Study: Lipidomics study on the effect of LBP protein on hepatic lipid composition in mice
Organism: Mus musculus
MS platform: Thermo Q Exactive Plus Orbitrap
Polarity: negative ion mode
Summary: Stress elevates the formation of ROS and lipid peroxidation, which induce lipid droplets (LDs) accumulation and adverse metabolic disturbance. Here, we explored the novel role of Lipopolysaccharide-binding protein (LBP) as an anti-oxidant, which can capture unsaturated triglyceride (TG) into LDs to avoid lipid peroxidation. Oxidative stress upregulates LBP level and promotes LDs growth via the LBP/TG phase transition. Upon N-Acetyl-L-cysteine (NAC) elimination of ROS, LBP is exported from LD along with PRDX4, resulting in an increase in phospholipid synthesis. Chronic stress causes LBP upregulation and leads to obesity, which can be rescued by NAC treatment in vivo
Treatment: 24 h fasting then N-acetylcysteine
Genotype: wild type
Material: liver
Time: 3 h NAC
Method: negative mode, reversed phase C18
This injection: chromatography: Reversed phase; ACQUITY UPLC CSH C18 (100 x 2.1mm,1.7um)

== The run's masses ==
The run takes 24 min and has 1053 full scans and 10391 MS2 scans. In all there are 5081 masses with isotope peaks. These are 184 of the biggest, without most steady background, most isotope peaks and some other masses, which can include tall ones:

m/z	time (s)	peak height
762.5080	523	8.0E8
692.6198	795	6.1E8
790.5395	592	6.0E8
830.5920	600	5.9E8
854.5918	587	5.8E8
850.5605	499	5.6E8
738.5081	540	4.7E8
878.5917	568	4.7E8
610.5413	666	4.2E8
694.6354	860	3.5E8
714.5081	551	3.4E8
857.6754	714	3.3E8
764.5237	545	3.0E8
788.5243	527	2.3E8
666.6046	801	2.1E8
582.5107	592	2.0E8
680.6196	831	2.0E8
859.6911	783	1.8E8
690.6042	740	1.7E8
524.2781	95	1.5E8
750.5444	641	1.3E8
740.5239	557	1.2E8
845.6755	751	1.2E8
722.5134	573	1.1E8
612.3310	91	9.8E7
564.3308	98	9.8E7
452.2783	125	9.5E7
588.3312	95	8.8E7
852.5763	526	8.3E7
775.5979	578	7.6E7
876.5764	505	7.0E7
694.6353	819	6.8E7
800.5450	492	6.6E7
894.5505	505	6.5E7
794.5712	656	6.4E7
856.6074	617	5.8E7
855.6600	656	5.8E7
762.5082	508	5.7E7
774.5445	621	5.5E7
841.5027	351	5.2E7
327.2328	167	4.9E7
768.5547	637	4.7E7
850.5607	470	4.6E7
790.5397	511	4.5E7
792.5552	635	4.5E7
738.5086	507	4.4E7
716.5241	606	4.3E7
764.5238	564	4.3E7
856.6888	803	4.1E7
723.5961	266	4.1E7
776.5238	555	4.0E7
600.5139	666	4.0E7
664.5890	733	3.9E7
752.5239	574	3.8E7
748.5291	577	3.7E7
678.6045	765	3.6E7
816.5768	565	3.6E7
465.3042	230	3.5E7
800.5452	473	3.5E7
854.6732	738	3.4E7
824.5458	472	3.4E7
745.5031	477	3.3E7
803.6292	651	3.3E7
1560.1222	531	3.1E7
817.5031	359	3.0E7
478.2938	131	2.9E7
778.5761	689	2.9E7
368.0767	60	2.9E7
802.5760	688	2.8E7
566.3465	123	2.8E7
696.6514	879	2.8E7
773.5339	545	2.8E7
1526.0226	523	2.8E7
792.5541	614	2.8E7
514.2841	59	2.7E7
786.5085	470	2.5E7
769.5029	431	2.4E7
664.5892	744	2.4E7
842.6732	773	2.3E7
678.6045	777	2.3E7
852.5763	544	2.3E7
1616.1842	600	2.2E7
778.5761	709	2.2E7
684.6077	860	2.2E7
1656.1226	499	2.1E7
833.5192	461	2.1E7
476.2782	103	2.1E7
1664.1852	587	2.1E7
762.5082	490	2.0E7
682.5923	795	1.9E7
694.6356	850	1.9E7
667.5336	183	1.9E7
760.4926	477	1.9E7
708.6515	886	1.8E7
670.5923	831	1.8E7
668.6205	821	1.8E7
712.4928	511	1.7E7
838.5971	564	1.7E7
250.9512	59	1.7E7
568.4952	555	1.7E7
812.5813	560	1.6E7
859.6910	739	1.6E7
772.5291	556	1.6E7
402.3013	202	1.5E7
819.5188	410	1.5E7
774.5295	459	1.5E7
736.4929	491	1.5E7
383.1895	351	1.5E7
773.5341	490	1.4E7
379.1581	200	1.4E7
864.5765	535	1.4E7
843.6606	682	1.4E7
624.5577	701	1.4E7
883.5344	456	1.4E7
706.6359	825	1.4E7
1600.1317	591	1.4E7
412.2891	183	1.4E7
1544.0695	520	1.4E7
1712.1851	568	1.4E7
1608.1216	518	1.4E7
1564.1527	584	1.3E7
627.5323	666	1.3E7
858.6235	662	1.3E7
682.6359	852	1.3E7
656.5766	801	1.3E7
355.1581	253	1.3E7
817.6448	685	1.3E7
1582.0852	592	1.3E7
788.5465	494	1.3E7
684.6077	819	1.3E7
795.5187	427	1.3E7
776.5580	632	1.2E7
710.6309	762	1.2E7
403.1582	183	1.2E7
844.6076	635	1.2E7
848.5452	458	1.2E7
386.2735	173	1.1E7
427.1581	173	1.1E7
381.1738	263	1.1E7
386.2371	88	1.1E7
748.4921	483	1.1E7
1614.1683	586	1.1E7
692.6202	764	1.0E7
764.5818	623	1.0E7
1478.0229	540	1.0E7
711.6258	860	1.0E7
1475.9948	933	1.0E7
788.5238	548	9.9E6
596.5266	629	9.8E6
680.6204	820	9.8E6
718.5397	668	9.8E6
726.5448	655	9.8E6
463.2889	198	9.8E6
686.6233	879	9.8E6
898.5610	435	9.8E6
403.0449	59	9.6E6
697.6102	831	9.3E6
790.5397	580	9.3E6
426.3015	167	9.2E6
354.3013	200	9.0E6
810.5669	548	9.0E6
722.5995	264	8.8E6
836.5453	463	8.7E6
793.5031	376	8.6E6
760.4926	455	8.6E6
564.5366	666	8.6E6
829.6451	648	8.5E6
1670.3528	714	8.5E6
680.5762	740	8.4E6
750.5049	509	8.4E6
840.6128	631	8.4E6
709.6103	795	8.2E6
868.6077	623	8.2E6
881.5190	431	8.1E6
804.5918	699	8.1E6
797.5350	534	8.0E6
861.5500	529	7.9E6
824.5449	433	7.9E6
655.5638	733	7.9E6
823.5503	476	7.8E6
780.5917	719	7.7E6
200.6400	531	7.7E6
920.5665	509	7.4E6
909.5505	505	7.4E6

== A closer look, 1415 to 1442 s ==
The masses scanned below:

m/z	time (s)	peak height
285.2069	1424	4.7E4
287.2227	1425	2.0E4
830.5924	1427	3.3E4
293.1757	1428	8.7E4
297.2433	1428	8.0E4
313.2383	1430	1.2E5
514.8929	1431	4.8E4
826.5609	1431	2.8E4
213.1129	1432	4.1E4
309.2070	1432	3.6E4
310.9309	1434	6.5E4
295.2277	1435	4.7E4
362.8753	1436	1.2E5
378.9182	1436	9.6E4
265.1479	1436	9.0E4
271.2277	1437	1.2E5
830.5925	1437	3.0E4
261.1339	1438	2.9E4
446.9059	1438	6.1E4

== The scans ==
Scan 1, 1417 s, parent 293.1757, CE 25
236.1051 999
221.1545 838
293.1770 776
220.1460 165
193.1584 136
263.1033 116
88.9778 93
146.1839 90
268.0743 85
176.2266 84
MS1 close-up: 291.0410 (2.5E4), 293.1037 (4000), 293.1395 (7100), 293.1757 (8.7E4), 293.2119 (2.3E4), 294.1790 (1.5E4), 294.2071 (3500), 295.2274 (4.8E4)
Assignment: C17H25O4-; most likely C17H26O4 as [M-H]-. No structure assigned.
Fragment ions:
  220.1460 = C14H20O2-•
  221.1545 = C14H21O2- loss of C3H4O2
  236.1051 = C13H16O4-•
  293.1770 = C17H25O4- (precursor)
Candidates for C17H26O4 [M-H]-, with the chance of each:
  CC(C)(C)C1=CC(O)(CCC(=O)O)C=C(C(C)(C)C)C1=O (36%)
  CCOC(=O)C1=CC(O)(C(C)(C)C)C(=O)C(C(C)(C)C)=C1 (4%)
  (3,5-ditert-butyl-4-hydroxyphenyl) 3-hydroxypropanoate, CC(C)(C)c1cc(OC(=O)CCO)cc(C(C)(C)C)c1O (4%)
  other (56%)

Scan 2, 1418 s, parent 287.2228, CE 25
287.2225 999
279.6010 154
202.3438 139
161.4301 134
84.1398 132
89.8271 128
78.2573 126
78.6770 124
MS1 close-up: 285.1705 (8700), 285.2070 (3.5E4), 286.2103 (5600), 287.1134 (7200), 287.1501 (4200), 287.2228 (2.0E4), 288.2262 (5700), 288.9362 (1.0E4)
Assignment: Best ion formula, uncertain: C16H31O4-. This ion alone may not settle the call.

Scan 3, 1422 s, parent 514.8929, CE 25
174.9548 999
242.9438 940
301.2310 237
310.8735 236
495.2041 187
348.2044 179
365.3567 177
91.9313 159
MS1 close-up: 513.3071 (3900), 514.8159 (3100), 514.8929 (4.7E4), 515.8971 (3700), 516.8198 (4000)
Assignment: Likely inorganic or metal-containing ion.

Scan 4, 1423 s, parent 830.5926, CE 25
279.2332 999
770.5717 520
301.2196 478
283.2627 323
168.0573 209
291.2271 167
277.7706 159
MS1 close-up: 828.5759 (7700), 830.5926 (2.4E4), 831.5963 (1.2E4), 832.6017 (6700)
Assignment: Level 3: PC 18:0_18:2 | C44H84NO8P | [M+HCOO]-.
Fragment ions:
  279.2332 = C18H31O2-
  770.5717 = C43H81NO8P- loss of C2H4O2

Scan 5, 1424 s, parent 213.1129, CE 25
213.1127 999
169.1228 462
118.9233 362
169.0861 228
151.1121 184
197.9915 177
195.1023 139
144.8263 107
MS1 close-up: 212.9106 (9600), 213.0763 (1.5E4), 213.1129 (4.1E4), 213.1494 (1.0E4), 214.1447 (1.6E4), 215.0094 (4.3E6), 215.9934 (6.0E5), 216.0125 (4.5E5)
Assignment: Best ion formula, uncertain: C11H17O4-. The spectrum may be mixed.
Fragment ions:
  151.1121 = C10H15O- loss of CH2O3
  169.0861 = C9H13O3- loss of C2H4O
  169.1228 = C10H17O2- loss of CO2
  195.1023 = C11H15O3- loss of H2O
  213.1127 = C11H17O4- (precursor)

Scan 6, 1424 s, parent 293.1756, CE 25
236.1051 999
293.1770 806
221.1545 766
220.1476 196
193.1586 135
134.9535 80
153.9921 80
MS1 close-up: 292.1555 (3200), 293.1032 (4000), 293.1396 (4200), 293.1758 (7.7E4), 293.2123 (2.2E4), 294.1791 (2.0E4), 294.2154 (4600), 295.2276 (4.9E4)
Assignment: C17H25O4-; most likely C17H26O4 as [M-H]-. No structure assigned.
Fragment ions:
  220.1476 = C14H20O2-•
  221.1545 = C14H21O2- loss of C3H4O2
  236.1051 = C13H16O4-•
  293.1770 = C17H25O4- (precursor)
Candidates for C17H26O4 [M-H]-, with the chance of each:
  CC(C)(C)C1=CC(O)(CCC(=O)O)C=C(C(C)(C)C)C1=O (36%)
  CCOC(=O)C1=CC(O)(C(C)(C)C)C(=O)C(C(C)(C)C)=C1 (4%)
  (3,5-ditert-butyl-4-hydroxyphenyl) 3-hydroxypropanoate, CC(C)(C)c1cc(OC(=O)CCO)cc(C(C)(C)C)c1O (4%)
  other (56%)

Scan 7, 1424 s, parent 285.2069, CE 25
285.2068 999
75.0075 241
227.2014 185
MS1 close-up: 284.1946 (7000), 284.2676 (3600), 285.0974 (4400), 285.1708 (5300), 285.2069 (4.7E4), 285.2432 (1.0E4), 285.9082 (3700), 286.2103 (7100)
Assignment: Best ion formula, uncertain: C16H29O4-. A better scan would help confirm this.

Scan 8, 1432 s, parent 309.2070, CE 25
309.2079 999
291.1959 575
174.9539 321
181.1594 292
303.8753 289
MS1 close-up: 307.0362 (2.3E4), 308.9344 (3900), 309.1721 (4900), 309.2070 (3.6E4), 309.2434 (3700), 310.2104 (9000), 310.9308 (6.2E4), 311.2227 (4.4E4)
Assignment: Composition C18H29O4-; not identified further.
Fragment ions:
  181.1594 = C12H21O-
  291.1959 = C18H27O3- loss of H2O
  309.2079 = C18H29O4- (precursor)

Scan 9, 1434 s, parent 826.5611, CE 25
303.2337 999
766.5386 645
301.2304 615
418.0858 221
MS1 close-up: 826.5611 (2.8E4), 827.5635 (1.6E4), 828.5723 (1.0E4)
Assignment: Composition C45H81NO10P-; not identified further. Class: Glycerophospholipids.
Fragment ions:
  766.5386 = C43H77NO8P- loss of C2H4O2

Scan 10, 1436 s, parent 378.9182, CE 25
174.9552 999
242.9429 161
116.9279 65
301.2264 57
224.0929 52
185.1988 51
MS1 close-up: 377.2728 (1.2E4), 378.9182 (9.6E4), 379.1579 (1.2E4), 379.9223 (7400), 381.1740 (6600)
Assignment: Likely inorganic or metal-containing ion. A better scan would help confirm this.

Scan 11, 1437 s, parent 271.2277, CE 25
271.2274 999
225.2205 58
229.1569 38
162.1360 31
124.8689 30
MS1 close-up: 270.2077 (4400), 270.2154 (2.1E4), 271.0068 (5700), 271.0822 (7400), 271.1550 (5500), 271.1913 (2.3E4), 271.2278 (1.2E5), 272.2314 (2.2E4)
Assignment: Best ion formula, uncertain: C16H31O3-.

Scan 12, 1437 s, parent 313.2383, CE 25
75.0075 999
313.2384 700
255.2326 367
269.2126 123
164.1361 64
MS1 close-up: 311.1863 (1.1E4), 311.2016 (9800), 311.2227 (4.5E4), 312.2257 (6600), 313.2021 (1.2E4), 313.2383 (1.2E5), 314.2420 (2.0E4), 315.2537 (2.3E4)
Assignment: C18H33O4-; most likely C18H34O4 as [M-H]-. No structure assigned.

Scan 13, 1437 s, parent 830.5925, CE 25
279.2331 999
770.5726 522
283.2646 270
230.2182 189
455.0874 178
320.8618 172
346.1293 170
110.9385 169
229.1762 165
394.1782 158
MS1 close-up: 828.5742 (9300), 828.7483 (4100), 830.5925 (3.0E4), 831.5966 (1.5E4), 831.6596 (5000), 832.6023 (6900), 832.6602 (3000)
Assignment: Lipid: PC 18:0_18:2 (C44H84NO8P, [M+HCOO]-).
Fragment ions:
  279.2331 = C18H31O2-
  283.2646 = C18H35O2-
  346.1293 = C18H20NO6-
  394.1782 = C20H29NO5P-

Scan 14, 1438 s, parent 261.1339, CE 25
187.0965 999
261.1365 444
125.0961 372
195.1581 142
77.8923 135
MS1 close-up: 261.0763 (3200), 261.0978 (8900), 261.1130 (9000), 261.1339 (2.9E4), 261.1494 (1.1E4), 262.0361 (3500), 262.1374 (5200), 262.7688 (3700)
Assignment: Composition C12H21O6-; not identified further. A better scan would help confirm this. The spectrum may be mixed.
Fragment ions:
  125.0961 = C8H13O-
  187.0965 = C9H15O4- loss of C3H6O2
  261.1365 = C12H21O6- (precursor)

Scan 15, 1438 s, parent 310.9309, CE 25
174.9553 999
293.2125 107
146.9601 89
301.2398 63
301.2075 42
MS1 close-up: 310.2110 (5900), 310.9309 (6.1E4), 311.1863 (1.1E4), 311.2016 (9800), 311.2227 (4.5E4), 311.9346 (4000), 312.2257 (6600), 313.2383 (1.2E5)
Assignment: Likely inorganic or metal-containing ion. The spectrum may be mixed.

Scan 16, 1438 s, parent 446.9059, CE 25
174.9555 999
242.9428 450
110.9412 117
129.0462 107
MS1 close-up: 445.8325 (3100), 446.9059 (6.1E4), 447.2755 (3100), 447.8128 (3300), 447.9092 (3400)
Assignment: Likely inorganic or metal-containing ion.

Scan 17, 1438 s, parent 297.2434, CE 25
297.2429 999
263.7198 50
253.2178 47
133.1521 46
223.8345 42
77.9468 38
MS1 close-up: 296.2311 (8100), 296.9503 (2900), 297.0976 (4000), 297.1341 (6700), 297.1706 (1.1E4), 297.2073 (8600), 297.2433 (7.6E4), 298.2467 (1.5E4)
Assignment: Best ion formula, uncertain: C18H33O3-.

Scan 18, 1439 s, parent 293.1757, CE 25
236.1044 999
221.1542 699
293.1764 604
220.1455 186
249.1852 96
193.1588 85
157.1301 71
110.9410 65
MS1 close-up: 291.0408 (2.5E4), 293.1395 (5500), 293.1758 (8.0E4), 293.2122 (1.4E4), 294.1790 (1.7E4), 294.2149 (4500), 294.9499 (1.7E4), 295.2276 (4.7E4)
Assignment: C17H25O4-; most likely C17H26O4 as [M-H]-. No structure assigned.
Fragment ions:
  193.1588 = C13H21O-
  221.1542 = C14H21O2- loss of C3H4O2
  236.1044 = C13H16O4-•
  249.1852 = C16H25O2- loss of CO2
  293.1764 = C17H25O4- (precursor)
Candidates for C17H26O4 [M-H]-, with the chance of each:
  CC(C)(C)C1=CC(O)(CCC(=O)O)C=C(C(C)(C)C)C1=O (36%)
  CCOC(=O)C1=CC(O)(C(C)(C)C)C(=O)C(C(C)(C)C)=C1 (4%)
  (3,5-ditert-butyl-4-hydroxyphenyl) 3-hydroxypropanoate, CC(C)(C)c1cc(OC(=O)CCO)cc(C(C)(C)C)c1O (4%)
  other (56%)

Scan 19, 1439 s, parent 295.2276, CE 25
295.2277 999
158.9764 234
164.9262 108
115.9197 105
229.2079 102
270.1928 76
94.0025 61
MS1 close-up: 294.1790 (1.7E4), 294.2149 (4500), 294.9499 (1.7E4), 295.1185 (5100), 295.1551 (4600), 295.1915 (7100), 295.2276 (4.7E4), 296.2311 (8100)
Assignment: Best ion formula, uncertain: C18H31O3-. This ion alone may not settle the call.

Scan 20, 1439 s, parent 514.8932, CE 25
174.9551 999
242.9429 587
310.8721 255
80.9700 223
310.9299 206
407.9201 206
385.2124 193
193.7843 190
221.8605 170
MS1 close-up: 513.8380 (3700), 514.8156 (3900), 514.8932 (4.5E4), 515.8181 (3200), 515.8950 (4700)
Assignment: Likely inorganic or metal-containing ion.

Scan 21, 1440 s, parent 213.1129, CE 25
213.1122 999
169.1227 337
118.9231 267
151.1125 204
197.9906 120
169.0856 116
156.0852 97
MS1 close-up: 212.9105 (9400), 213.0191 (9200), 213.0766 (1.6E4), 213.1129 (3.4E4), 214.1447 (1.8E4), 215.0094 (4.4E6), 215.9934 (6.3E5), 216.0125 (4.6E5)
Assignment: Best ion formula, uncertain: C11H17O4-. The spectrum may be mixed.

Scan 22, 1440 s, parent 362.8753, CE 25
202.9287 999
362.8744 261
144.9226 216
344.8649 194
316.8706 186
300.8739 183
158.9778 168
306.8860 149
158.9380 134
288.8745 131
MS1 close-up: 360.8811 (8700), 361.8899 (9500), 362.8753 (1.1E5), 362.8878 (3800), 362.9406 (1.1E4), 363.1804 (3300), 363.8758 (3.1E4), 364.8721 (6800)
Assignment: Likely inorganic or metal-containing ion.

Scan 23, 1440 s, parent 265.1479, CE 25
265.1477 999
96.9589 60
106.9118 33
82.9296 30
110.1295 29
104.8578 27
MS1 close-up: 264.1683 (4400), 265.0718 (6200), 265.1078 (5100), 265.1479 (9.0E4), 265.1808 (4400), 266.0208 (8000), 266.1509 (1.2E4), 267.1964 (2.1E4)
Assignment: Best ion formula, uncertain: C12H25O4S-.

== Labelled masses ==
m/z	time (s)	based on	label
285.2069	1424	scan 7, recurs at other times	tentatively C16H29O4- (perhaps background, or a peak's tail)
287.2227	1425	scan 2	tentatively C16H31O4-
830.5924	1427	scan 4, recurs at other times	PC 18:0_18:2, C44H84NO8P [M+HCOO]- (perhaps background, or a peak's tail)
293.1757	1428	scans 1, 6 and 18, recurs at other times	probably C17H26O4 [M-H]- (perhaps background, or a peak's tail)
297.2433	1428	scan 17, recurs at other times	tentatively C18H33O3- (perhaps background, or a peak's tail)
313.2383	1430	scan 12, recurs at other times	probably C18H34O4 [M-H]- (perhaps background, or a peak's tail)
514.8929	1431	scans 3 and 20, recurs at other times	probably an inorganic or metal-containing ion (perhaps background, or a peak's tail)
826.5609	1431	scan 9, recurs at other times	C45H81NO10P- (perhaps background, or a peak's tail)
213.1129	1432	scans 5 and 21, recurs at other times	tentatively C11H17O4- (the spectrum may be mixed) (perhaps background, or a peak's tail)
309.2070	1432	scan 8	C18H29O4-
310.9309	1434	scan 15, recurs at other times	probably an inorganic or metal-containing ion (perhaps background, or a peak's tail)
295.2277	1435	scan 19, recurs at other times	tentatively C18H31O3- (perhaps background, or a peak's tail)
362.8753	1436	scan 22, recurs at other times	probably an inorganic or metal-containing ion (perhaps background, or a peak's tail)
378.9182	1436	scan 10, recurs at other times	probably an inorganic or metal-containing ion (perhaps background, or a peak's tail)
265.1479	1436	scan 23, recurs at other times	tentatively C12H25O4S- (perhaps background, or a peak's tail)
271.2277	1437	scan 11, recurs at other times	tentatively C16H31O3- (perhaps background, or a peak's tail)
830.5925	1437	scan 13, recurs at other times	PC 18:0_18:2, C44H84NO8P [M+HCOO]- (perhaps background, or a peak's tail)
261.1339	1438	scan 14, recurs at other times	probably C12H21O6- (the spectrum may be mixed) (perhaps background, or a peak's tail)
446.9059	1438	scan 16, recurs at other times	probably an inorganic or metal-containing ion (perhaps background, or a peak's tail)